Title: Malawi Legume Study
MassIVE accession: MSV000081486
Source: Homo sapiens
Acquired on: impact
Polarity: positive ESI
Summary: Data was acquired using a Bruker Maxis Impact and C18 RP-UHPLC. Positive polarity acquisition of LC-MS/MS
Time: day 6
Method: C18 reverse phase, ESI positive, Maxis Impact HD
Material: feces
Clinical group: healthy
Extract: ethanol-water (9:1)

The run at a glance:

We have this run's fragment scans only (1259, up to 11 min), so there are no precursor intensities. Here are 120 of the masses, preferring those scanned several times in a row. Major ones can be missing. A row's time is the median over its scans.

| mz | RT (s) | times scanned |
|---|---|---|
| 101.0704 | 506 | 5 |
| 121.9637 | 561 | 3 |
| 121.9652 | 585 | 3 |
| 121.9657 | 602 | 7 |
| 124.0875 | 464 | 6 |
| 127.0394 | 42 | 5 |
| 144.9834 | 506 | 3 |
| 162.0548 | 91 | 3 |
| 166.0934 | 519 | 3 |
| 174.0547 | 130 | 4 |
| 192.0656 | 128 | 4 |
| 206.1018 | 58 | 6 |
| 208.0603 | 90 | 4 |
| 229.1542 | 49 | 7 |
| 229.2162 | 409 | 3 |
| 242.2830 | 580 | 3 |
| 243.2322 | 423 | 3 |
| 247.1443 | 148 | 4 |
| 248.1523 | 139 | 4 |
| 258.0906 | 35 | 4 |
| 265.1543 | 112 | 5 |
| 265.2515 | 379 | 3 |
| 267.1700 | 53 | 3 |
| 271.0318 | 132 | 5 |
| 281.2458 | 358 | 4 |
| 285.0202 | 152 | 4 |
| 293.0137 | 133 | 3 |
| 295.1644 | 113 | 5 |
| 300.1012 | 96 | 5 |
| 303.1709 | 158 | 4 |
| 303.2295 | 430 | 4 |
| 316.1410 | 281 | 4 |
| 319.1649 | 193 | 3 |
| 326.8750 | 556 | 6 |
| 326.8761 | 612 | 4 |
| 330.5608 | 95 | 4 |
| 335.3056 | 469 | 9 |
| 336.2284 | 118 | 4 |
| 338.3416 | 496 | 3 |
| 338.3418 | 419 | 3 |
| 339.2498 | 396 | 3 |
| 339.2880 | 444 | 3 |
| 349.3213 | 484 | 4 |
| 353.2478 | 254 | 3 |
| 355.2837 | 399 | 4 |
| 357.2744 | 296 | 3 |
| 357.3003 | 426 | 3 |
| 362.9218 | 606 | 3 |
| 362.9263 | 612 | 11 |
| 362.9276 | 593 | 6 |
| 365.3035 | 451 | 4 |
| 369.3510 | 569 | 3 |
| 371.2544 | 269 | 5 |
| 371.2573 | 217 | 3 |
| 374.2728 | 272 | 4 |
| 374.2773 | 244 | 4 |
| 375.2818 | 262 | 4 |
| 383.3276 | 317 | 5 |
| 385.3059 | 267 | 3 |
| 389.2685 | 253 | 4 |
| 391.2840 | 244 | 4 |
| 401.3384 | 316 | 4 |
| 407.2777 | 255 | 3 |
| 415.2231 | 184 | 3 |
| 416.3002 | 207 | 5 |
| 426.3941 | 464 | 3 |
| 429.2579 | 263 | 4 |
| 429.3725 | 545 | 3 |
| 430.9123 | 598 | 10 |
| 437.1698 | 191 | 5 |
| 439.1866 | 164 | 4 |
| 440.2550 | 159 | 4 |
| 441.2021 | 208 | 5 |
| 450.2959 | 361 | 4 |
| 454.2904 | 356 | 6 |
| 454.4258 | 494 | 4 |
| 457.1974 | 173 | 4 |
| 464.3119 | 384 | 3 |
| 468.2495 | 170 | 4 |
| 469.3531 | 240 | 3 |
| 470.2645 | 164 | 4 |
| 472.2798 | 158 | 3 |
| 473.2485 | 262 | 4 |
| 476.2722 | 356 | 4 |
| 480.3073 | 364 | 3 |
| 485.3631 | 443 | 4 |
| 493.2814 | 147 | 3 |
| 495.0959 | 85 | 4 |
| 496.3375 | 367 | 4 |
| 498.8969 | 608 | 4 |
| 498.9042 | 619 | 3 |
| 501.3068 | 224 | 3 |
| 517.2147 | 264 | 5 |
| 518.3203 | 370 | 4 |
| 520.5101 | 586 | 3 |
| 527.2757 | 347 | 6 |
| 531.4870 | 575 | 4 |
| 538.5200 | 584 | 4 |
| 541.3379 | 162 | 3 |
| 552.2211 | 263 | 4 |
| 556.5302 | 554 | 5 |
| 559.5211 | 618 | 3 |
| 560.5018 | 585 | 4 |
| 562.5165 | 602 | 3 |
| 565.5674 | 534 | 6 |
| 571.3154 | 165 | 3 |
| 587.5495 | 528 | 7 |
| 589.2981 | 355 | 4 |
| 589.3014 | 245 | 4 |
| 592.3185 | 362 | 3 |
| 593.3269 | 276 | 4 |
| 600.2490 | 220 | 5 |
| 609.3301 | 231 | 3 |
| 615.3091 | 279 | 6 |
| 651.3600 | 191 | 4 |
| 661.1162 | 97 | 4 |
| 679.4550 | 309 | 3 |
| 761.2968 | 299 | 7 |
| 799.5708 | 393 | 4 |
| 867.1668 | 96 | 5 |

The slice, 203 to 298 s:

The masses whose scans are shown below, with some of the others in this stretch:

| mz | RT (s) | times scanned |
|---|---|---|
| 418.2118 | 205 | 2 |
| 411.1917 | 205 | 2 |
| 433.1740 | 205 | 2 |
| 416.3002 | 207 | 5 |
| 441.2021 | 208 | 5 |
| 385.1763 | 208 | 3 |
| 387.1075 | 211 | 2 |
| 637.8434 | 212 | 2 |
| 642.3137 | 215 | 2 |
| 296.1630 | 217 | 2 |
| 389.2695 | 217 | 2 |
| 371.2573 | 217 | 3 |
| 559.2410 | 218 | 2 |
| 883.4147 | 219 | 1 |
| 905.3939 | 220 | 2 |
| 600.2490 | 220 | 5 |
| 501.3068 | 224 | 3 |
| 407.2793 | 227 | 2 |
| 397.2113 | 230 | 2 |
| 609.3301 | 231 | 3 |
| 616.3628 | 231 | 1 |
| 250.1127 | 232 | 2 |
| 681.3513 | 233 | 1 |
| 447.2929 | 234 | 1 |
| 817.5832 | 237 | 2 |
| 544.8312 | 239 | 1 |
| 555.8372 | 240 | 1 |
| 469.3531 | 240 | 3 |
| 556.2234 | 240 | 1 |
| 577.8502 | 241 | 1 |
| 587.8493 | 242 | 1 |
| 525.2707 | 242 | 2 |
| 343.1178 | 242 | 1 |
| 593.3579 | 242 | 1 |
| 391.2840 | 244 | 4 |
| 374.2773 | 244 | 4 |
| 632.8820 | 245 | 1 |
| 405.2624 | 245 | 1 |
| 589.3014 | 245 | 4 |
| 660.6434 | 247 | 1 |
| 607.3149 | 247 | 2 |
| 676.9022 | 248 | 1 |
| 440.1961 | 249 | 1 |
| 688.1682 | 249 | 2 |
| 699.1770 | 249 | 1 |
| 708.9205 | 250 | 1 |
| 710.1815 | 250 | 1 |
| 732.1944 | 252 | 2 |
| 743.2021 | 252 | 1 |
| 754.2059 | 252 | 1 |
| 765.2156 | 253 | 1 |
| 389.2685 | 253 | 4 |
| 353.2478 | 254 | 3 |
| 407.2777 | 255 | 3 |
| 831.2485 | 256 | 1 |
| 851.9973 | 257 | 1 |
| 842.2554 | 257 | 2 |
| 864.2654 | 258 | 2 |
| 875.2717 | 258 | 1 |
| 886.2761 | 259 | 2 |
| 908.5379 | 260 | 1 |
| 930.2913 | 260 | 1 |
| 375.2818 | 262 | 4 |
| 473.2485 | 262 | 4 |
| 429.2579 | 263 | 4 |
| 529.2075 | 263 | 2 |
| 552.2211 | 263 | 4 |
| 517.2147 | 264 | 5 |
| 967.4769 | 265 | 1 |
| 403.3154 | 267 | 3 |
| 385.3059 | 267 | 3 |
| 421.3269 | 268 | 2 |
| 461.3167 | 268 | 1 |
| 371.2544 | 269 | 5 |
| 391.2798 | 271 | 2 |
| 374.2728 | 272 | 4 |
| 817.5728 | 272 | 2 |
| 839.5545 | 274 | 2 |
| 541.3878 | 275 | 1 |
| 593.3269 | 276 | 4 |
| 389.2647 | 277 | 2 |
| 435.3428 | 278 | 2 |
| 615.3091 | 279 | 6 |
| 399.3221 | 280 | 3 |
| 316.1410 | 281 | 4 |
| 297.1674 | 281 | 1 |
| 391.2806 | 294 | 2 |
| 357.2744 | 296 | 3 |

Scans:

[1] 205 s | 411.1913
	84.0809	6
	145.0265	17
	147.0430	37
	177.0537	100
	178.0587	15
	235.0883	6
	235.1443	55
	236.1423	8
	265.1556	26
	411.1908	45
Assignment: C23H27N2O5+; most likely C23H26N2O5 as [M+H]+. No structure assigned. Confidence 0.96. Likely class: Cinnamic acids and derivatives.
Annotated peaks:
411.1908 precursor
265.1556 C14H21N2O3+
236.1423 C17H18N+
235.1443 C13H19N2O2+
235.0883 C15H11N2O+
177.0537 C10H9O3+
147.0430 C9H7O2+
84.0809 C5H10N+
Candidates for C23H26N2O5 [M+H]+, with the chance of each:
COc1cc(C=CC(=O)NCCCCNC(=O)C=Cc2ccc(O)cc2)ccc1O, p=0.38
Coumaroyl feruloylputrescine, COc1cc(C=CC(=O)N(CCCCN)C(=O)C=Cc2ccc(O)cc2)ccc1O, p=0.05
something else, p=0.57

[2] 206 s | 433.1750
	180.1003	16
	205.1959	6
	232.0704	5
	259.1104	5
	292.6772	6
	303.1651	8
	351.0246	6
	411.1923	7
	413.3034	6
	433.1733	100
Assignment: Appears at about the same time as scan 1, and together they fit one molecule, C23H26N2O5, as [M+H]+ there and [M+Na]+ here. That would make the ion C23H26N2NaO5+.

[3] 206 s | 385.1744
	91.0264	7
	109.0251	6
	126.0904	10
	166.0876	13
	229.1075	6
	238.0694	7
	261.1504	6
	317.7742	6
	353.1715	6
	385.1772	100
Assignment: Best ion formula, uncertain: C21H25N2O5+. This scan alone may not settle the call.

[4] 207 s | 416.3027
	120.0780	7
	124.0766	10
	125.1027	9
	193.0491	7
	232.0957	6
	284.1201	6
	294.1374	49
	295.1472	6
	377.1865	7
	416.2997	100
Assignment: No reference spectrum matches. No formula scored well. Fragments with one fitting formula: 124.0766 C7H10NO+.

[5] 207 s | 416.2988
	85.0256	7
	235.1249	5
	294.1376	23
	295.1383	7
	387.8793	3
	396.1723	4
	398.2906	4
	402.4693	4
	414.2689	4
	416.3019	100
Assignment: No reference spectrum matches. No formula scored well.

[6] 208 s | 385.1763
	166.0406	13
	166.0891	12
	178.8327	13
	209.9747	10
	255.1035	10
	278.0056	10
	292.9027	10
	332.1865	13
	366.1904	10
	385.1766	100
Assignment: Best ion formula, uncertain: C21H25N2O5+. This scan alone may not settle the call.

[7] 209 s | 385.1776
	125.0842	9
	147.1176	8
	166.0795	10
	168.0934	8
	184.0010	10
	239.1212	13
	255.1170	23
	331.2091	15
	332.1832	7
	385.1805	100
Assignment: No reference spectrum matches. No formula scored well. Mass differences fit C6H10O4 to 239.1212. Fragments with one fitting formula: 147.1176 C11H15+.

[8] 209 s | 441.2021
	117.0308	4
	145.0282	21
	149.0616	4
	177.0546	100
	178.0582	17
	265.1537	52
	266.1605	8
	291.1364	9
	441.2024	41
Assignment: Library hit: Diferuloyl putrescine; C24H28N2O6; [M+H]+; O(C)c1cc(C=CC(=O)NCCCCNC(=O)C=Cc2ccc(O)c(OC)c2)ccc1O. (Phenols).
Annotated peaks:
441.2024 precursor
265.1537 C14H21N2O3+ (*NCCCCNC(=O)C=Cc1ccc(O)c(OC)c1)
177.0546 C10H9O3+ feruloyl acylium
145.0282 C9H5O2+
117.0308 C3H5N2O3+

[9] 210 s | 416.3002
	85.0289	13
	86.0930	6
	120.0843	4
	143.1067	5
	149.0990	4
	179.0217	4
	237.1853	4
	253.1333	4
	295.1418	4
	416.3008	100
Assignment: Best ion formula, uncertain: C22H42NO6+. This spectrum alone may not be enough to confirm it.

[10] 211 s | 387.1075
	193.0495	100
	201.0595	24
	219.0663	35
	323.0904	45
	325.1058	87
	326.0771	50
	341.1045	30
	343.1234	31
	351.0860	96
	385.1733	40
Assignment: Tentatively DCA-CC, COc1cc(C2Oc3c(OC)cc(C=CC(=O)O)cc3C2C(=O)O)ccc1O or a related isomer (C20H18O8, [M+H]+). Confidence 0.69.
Annotated peaks:
351.0860 C20H15O6+ (loss of 2 H2O)
341.1045 C19H17O6+ (loss of CH2O2)
325.1058 C19H17O5+ (loss of CH2O3)
323.0904 C19H15O5+ (loss of CH2O2 + H2O)
219.0663 C12H11O4+
193.0495 C10H9O4+
Candidates for C20H18O8 [M+H]+, with the chance of each:
DCA-CC, COc1cc(C2Oc3c(OC)cc(C=CC(=O)O)cc3C2C(=O)O)ccc1O, p=0.28
8,5'-Diferulic acid, COc1cc(C=C(C(=O)O)c2cc(C=CC(=O)O)cc(OC)c2O)ccc1O, p=0.12
COc1cc(C=C2C(=O)OC(c3ccc(O)c(OC)c3)C2C(=O)O)ccc1O, p=0.09
COc1ccc(C2Oc3c(OC)ccc(C=CC(=O)O)c3C2C(=O)O)cc1O, p=0.05
COc1cc(C(=CC(=O)O)c2cc(C=CC(=O)O)cc(OC)c2O)ccc1O, p=0.03
something else, p=0.43

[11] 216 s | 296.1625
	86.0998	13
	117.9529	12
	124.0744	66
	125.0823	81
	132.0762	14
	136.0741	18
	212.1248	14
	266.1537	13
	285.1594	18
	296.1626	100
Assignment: Best ion formula, uncertain: C19H22NO2+. This scan alone may not settle the call.

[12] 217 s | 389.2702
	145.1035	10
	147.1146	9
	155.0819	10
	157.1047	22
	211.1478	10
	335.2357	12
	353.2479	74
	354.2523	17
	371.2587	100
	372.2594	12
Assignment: Ion formula C24H37O4+; adduct and structure open. Confidence 1.00. Likely class: Steroids and steroid derivatives.
Annotated peaks:
371.2587 C24H35O3+ (loss of H2O)
353.2479 C24H33O2+ (loss of 2 H2O)
335.2357 C24H31O+ (loss of 3 H2O)
211.1478 C16H19+
Candidates, with the chance of each:
3,12-Diketocholanic acid, CC(CCC(=O)O)C1CCC2C3CCC4CC(=O)CCC4(C)C3CC(=O)C12C as [M+H]+, p=0.07
3beta,7alpha,12alpha-Trihydroxychol-5-en-24-oic Acid, CC(CCC(=O)O)C1CCC2C3C(O)C=C4CC(O)CCC4(C)C3CC(O)C12C as [M+H-H2O]+, p=0.03
something else, p=0.90

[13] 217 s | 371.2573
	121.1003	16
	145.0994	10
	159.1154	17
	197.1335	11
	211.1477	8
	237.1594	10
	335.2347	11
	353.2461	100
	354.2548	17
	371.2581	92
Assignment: Ion formula C24H35O3+; adduct and structure open. Confidence 0.95.
Annotated peaks:
371.2581 precursor
353.2461 C24H33O2+ (loss of H2O)
335.2347 C24H31O+ (loss of 2 H2O)
211.1477 C16H19+
197.1335 C15H17+
121.1003 C9H13+

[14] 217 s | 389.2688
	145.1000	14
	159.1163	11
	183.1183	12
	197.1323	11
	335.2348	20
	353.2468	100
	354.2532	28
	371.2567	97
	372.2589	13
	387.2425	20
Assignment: Ion formula C24H37O4+; adduct and structure open. Confidence 1.00. Likely class: Steroids and steroid derivatives.
Annotated peaks:
371.2567 C24H35O3+ (loss of H2O)
353.2468 C24H33O2+ (loss of 2 H2O)
335.2348 C24H31O+ (loss of 3 H2O)
197.1323 C15H17+
183.1183 C14H15+
159.1163 C12H15+
145.1000 C11H13+

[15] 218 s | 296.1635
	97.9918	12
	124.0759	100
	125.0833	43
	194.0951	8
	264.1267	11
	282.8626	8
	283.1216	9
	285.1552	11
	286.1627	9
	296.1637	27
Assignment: Best ion formula, uncertain: C19H22NO2+. This scan alone may not settle the call. Confidence 0.80.
Annotated peaks:
296.1637 precursor
194.0951 C14H12N+
124.0759 C7H10NO+

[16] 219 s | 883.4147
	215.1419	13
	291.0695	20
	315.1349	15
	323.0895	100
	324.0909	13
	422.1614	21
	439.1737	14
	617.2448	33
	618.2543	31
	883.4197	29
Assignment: Best ion formula, uncertain: C49H55N8O8+. Confidence 0.68.
Annotated peaks:
883.4197 precursor
291.0695 C7H11N6O7+
Candidates for C49H54N8O8 [M+H]+, with the chance of each:
Velpatasvir, COCC1CC(c2ncc(-c3ccc4c(c3)COc3cc5c(ccc6nc(C7CCC(C)N7C(=O)C(NC(=O)OC)C(C)C)[nH]c65)cc3-4)[nH]2)N(C(=O)C(NC(=O)OC)c2ccccc2)C1, p=0.26
something else, p=0.74

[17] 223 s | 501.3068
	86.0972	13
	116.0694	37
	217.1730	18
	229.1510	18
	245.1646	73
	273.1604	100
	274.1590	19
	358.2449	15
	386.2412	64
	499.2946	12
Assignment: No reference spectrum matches. No formula scored well. Fragments with one fitting formula: 116.0694 C5H10NO2+, 86.0972 C5H12N+.

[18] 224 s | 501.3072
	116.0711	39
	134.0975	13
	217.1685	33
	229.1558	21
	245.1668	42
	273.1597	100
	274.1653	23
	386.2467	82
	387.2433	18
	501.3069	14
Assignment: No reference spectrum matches. No formula scored well. Fragments with one fitting formula: 134.0975 C9H12N+, 116.0711 C5H10NO2+.

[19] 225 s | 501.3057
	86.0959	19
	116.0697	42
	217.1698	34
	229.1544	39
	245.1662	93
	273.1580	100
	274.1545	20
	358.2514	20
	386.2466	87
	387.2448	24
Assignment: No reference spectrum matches. No formula scored well. Fragments with one fitting formula: 116.0697 C5H10NO2+, 86.0959 C5H12N+.

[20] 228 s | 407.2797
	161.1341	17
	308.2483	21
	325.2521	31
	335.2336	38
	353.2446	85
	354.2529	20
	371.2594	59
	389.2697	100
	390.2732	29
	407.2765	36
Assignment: Ion formula C24H39O5+; adduct and structure open. This scan alone may not settle the call.

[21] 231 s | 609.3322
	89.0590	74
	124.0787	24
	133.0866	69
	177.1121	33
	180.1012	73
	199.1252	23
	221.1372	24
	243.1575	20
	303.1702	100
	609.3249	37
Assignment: C33H45N4O7+; most likely C33H44N4O7 as [M+H]+. No structure assigned. Confidence 0.77. Likely class: Tetrapyrroles and derivatives.
Annotated peaks:
609.3249 precursor
303.1702 C17H23N2O3+
180.1012 C10H14NO2+

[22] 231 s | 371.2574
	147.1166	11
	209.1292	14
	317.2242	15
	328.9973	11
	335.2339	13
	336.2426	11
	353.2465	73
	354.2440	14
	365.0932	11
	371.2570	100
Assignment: Ion formula C24H35O3+; adduct and structure open.

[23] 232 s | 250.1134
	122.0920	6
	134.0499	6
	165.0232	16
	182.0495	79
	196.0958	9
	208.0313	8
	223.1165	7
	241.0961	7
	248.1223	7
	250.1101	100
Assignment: C11H16N5S+; most likely C11H15N5S as [M+H]+. No structure assigned. Confidence 0.91. Likely class: Imidazopyrimidines. This scan alone may not settle the call.
Annotated peaks:
250.1101 precursor
182.0495 C6H8N5S+ (loss of C5H8)
165.0232 C6H5N4S+ (loss of C5H11N)
Candidates for C11H15N5S [M+H]+, with the chance of each:
N-(3-methylbut-2-enyl)-2-methylsulfanyl-7H-purin-6-amine, CSc1nc(NCC=C(C)C)c2[nH]cnc2n1, p=0.31
something else, p=0.69

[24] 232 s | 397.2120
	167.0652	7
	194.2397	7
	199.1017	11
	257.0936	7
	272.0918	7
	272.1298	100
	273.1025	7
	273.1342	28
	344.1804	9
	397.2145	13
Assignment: Best ion formula, uncertain: C23H29N2O4+. Confidence 0.59.
Annotated peaks:
397.2145 precursor
272.1298 C16H18NO3+
272.0918 C15H14NO4+
257.0936 C14H13N2O3+

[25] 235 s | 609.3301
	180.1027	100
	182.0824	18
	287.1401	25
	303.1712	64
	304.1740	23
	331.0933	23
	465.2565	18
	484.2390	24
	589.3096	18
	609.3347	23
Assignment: Best ion formula, uncertain: C33H45N4O7+. This scan alone may not settle the call. Confidence 0.76.
Annotated peaks:
609.3347 precursor
331.0933 C16H15N2O6+
303.1712 C17H23N2O3+
287.1401 C16H19N2O3+
182.0824 C9H12NO3+
180.1027 C10H14NO2+

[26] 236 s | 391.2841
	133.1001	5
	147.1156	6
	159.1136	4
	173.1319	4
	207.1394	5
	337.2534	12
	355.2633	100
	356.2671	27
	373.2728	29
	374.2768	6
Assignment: Ion formula C24H39O4+; adduct and structure open. Confidence 1.00. Likely class: Steroids and steroid derivatives.
Annotated peaks:
373.2728 C24H37O3+ (loss of H2O)
355.2633 C24H35O2+ (loss of 2 H2O)
337.2534 C24H33O+ (loss of 3 H2O)
207.1394 C13H19O2+
173.1319 C13H17+
133.1001 C10H13+

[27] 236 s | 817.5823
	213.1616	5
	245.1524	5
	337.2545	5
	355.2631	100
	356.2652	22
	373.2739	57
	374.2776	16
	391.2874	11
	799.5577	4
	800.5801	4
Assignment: Ion formula C48H81O10+; adduct and structure open. Confidence 1.00. Likely class: Steroids and steroid derivatives.
Annotated peaks:
391.2874 C24H39O4+
373.2739 C24H37O3+
355.2631 C24H35O2+
337.2545 C24H33O+
245.1524 C16H21O2+

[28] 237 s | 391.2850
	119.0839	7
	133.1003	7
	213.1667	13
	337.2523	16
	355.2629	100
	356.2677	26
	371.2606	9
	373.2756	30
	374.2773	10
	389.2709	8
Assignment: Ion formula C24H39O4+; adduct and structure open. Confidence 1.00. Likely class: Steroids and steroid derivatives.
Annotated peaks:
373.2756 C24H37O3+ (loss of H2O)
355.2629 C24H35O2+ (loss of 2 H2O)
337.2523 C24H33O+ (loss of 3 H2O)
133.1003 C10H13+

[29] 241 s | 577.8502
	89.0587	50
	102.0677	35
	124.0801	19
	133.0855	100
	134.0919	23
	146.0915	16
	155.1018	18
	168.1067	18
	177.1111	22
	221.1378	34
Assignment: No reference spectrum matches. No formula scored well. Fragments with one fitting formula: 146.0915 C5H12N3O2+, 89.0587 C4H9O2+.

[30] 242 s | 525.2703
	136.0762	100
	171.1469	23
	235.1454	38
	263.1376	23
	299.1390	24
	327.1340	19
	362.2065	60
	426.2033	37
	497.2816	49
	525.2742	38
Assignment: Best ion formula, uncertain: C28H37N4O6+. Confidence 0.83.
Annotated peaks:
525.2742 precursor
426.2033 C23H28N3O5+ (loss of C5H9NO)
362.2065 C19H28N3O4+
327.1340 C18H19N2O4+
299.1390 C17H19N2O3+
263.1376 C14H19N2O3+
235.1454 C13H19N2O2+
136.0762 C8H10NO+

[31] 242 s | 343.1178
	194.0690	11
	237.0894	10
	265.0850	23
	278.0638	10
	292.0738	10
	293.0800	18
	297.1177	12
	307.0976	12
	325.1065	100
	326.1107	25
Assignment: C19H19O6+; most likely C19H18O6 as [M+H]+. No structure assigned. Confidence 0.77.
Annotated peaks:
325.1065 C19H17O5+ (loss of H2O)
307.0976 C19H15O4+ (loss of 2 H2O)
293.0800 C18H13O4+
265.0850 C17H13O3+ (loss of C2H6O3)
237.0894 C16H13O2+

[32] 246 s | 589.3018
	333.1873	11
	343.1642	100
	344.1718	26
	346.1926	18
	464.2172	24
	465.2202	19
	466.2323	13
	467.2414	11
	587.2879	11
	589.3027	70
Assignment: C33H41N4O6+; most likely C33H40N4O6 as [M+H]+. No structure assigned. Confidence 0.95. Likely class: Tetrapyrroles and derivatives.
Annotated peaks:
589.3027 precursor
466.2323 C26H32N3O5+
465.2202 C30H29N2O3+
464.2172 C26H30N3O5+
346.1926 C22H24N3O+
343.1642 C19H23N2O4+
333.1873 C23H25O2+
Candidates for C33H40N4O6 [M+H]+, with the chance of each:
CC=C1C(=Cc2[nH]c(C=C3N=C(CC4NC(=O)C(CC)=C4C)C(C)=C3CCC(=O)O)c(CCC(=O)O)c2C)NC(=O)C1C (in silico), p=0.12
something else, p=0.88

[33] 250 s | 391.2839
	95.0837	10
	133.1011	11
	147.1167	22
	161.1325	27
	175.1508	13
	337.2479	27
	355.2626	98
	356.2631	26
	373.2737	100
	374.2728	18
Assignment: Ion formula C24H39O4+; adduct and structure open. Confidence 1.00. Likely class: Steroids and steroid derivatives.
Annotated peaks:
373.2737 C24H37O3+ (loss of H2O)
355.2626 C24H35O2+ (loss of 2 H2O)
161.1325 C12H17+
147.1167 C11H15+
133.1011 C10H13+

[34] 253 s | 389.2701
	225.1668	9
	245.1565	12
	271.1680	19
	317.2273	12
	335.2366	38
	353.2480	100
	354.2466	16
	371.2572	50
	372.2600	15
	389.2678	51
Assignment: Ion formula C24H37O4+; adduct and structure open. Confidence 1.00. Likely class: Steroids and steroid derivatives.
Annotated peaks:
389.2678 precursor
371.2572 C24H35O3+ (loss of H2O)
353.2480 C24H33O2+ (loss of 2 H2O)
335.2366 C24H31O+ (loss of 3 H2O)
317.2273 C24H29+
271.1680 C18H23O2+

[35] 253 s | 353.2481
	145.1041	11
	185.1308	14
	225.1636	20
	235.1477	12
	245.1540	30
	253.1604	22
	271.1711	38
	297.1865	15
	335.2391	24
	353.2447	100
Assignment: Ion formula C24H33O2+; adduct and structure open. Confidence 1.00. Likely class: Steroids and steroid derivatives. May be an in-source fragment.
Annotated peaks:
353.2447 precursor
335.2391 C24H31O+ (loss of H2O)
297.1865 C20H25O2+ (loss of C4H8)
271.1711 C18H23O2+ (loss of C6H10)
253.1604 C18H21O+
245.1540 C16H21O2+
235.1477 C18H19+
225.1636 C17H21+

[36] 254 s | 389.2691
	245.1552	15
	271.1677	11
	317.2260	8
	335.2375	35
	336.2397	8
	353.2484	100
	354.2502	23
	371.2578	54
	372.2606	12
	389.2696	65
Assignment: Ion formula C24H37O4+; adduct and structure open. Confidence 1.00. Likely class: Steroids and steroid derivatives.
Annotated peaks:
389.2696 precursor
371.2578 C24H35O3+ (loss of H2O)
353.2484 C24H33O2+ (loss of 2 H2O)
335.2375 C24H31O+ (loss of 3 H2O)
317.2260 C24H29+
271.1677 C18H23O2+
245.1552 C16H21O2+

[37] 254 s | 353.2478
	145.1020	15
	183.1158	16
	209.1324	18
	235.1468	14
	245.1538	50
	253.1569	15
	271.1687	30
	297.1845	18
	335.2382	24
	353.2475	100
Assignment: Ion formula C24H33O2+; adduct and structure open. Confidence 1.00. Likely class: Steroids and steroid derivatives. May be an in-source fragment.
Annotated peaks:
353.2475 precursor
335.2382 C24H31O+ (loss of H2O)
297.1845 C20H25O2+ (loss of C4H8)
271.1687 C18H23O2+ (loss of C6H10)
253.1569 C18H21O+
245.1538 C16H21O2+
235.1468 C18H19+
209.1324 C16H17+
183.1158 C14H15+
145.1020 C11H13+

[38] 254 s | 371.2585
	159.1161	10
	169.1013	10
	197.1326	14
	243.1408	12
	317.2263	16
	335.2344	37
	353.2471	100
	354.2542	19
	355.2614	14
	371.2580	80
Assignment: Ion formula C24H35O3+; adduct and structure open. Confidence 1.00. Likely class: Steroids and steroid derivatives. May be an in-source fragment.
Annotated peaks:
371.2580 precursor
353.2471 C24H33O2+ (loss of H2O)
335.2344 C24H31O+ (loss of 2 H2O)
317.2263 C24H29+ (loss of 3 H2O)
197.1326 C15H17+
169.1013 C13H13+
159.1161 C12H15+

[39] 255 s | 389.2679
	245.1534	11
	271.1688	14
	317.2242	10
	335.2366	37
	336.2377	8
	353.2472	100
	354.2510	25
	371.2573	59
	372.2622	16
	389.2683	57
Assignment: Ion formula C24H37O4+; adduct and structure open. Confidence 1.00. Likely class: Steroids and steroid derivatives.
Annotated peaks:
389.2683 precursor
371.2573 C24H35O3+ (loss of H2O)
353.2472 C24H33O2+ (loss of 2 H2O)
335.2366 C24H31O+ (loss of 3 H2O)
317.2242 C24H29+
271.1688 C18H23O2+
245.1534 C16H21O2+

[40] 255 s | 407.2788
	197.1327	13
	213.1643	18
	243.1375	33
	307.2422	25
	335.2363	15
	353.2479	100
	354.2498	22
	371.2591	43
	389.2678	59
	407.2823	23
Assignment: Formula C24H38O5, ion [M+H]+. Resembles 3-alpha-7-beta-12-keto (C1(C(C)CCC(=O)O)CCC2C3C(O)CC4CC(O)CCC4(C)C3CC(=O)C12C) but not peak for peak; possibly an isomer. Class: Lipids and lipid-like molecules > Steroids and steroid derivatives.
Annotated peaks:
407.2823 precursor
389.2678 C24H37O4+ (loss of H2O)
371.2591 C24H35O3+ (loss of 2 H2O)
353.2479 C24H33O2+ (loss of 3 H2O)
335.2363 C24H31O+
307.2422 C23H31+
213.1643 C16H21+
197.1327 C15H17+

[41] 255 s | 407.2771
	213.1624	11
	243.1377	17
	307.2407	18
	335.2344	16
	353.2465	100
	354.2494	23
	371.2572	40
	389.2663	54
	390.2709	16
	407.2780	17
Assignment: [M+H]+ of C24H38O5. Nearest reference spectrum 3-alpha-7-beta-12-keto, CC(CCC(=O)O)C1CCC2C3C(O)CC4CC(O)CCC4(C)C3CC(=O)C12C; the fit is partial, so an isomer is as likely. Class: Lipids and lipid-like molecules > Steroids and steroid derivatives.
Annotated peaks:
407.2780 precursor
371.2572 C24H35O3+ (loss of 2 H2O)
353.2465 C24H33O2+ (loss of 3 H2O)
307.2407 C23H31+
213.1624 C16H21+

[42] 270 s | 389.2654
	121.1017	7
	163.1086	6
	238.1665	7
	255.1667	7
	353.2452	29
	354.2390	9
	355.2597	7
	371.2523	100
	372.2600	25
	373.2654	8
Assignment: Formula C19H36N2O6 ([M+H]+), rings plus double bonds: 3. No structure assigned.
Annotated peaks:
371.2523 C19H35N2O5+ (loss of H2O)
353.2452 C19H33N2O4+ (loss of 2 H2O)
238.1665 C10H24NO5+
163.1086 C6H15N2O3+
121.1017 C9H13+

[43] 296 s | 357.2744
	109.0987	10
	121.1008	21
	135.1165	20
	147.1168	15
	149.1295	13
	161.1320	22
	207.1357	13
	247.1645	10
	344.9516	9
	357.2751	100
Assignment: Ion C19H37N2O4+; neutral C19H36N2O4, RDBE 3; structure open.
Annotated peaks:
357.2751 precursor
247.1645 C11H23N2O4+
207.1357 C8H19N2O4+
161.1320 C12H17+
149.1295 C6H17N2O2+
147.1168 C11H15+
135.1165 C10H15+
121.1008 C9H13+

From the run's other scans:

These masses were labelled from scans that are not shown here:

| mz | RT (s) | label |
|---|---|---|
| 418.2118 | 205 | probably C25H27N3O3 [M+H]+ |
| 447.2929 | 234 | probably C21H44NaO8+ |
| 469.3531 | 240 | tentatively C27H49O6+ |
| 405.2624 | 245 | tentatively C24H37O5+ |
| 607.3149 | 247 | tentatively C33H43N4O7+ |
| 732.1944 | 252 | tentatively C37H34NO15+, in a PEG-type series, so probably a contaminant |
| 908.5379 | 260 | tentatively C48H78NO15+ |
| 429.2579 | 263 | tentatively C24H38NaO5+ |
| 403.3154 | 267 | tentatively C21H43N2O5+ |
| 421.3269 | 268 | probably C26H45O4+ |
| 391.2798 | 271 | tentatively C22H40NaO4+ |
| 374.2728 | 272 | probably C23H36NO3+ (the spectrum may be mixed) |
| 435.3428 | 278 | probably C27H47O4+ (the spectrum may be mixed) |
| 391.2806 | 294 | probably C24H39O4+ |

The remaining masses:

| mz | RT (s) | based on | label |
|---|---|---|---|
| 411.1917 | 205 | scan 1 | probably C23H26N2O5 [M+H]+ |
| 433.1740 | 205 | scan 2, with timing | probably [M+Na]+ of the molecule that gives 411.1917 (C23H26N2O5) |
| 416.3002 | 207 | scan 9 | tentatively C22H42NO6+ |
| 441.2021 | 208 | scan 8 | putatively Diferuloyl putrescine, C24H28N2O6 [M+H]+ |
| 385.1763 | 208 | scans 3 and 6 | tentatively C21H25N2O5+ |
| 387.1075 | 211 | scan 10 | tentatively DCA-CC or an isomer, C20H18O8 [M+H]+ |
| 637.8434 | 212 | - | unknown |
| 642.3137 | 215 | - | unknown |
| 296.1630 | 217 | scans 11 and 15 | tentatively C19H22NO2+ |
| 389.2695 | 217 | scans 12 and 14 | C24H37O4+ |
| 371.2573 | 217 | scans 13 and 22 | C24H35O3+ |
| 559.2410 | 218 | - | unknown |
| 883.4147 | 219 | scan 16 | tentatively C49H55N8O8+ |
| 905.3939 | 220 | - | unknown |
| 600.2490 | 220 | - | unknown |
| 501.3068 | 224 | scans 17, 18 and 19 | unknown |
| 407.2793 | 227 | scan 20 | probably C24H39O5+ |
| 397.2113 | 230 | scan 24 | tentatively C23H29N2O4+ |
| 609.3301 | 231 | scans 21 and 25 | probably C33H44N4O7 [M+H]+ |
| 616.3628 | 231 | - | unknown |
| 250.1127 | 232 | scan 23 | probably C11H15N5S [M+H]+ |
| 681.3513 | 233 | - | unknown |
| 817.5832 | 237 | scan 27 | C48H81O10+ |
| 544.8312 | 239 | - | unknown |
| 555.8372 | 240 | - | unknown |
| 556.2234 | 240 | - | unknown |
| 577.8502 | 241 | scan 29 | unknown |
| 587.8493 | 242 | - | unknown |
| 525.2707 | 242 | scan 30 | tentatively C28H37N4O6+ |
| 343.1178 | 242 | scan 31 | probably C19H18O6 [M+H]+ |
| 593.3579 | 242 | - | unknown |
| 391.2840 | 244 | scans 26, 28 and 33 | C24H39O4+ |
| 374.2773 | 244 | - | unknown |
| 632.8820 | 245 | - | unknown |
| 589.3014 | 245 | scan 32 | probably C33H40N4O6 [M+H]+ |
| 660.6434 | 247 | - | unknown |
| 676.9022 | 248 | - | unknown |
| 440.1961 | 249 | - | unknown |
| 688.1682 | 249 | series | likely an ethoxylated polymer, in a series with steps of C2H4O |
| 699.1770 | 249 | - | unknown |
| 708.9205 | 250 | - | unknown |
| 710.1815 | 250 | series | likely an ethoxylated polymer, in a series with steps of C2H4O |
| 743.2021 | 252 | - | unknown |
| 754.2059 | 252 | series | likely an ethoxylated polymer, in a series with steps of C2H4O |
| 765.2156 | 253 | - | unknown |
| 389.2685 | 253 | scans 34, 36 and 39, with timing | probably [M+H-H2O]+ of the molecule that gives 407.2777 (tentatively 3-alpha-7-beta-12-keto or an isomer) |
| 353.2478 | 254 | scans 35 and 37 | C24H33O2+ |
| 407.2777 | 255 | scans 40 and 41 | tentatively 3-alpha-7-beta-12-keto or an isomer, C24H38O5 [M+H]+ |
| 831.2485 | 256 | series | likely an ethoxylated polymer, in a series with steps of C2H4O |
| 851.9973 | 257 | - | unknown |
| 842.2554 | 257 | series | likely an ethoxylated polymer, in a series with steps of C2H4O |
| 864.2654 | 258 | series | likely an ethoxylated polymer, in a series with steps of C2H4O |
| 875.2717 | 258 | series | likely an ethoxylated polymer, in a series with steps of C2H4O |
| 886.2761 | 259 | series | likely an ethoxylated polymer, in a series with steps of C2H4O |
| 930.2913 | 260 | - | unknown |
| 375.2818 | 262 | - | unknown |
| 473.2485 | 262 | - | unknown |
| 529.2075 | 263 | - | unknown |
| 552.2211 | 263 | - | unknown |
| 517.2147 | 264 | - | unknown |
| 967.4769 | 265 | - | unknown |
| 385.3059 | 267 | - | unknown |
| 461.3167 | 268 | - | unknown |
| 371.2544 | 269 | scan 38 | C24H35O3+ |
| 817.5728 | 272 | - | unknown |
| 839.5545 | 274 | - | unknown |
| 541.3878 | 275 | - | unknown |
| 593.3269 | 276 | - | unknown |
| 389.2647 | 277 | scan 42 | probably C19H36N2O6 [M+H]+ |
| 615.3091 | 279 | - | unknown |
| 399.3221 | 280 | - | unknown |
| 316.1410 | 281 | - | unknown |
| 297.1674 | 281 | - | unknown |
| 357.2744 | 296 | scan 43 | C19H37N2O4+ |

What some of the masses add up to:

- At 205 s, 2 masses probably come from one molecule, C23H26N2O5: 411.1917 [M+H]+ and 433.1740 [M+Na]+.
- At 255 s, 2 masses probably come from one molecule, tentatively 3-alpha-7-beta-12-keto or an isomer (C24H38O5): 407.2777 [M+H]+ and 389.2685 [M+H-H2O]+.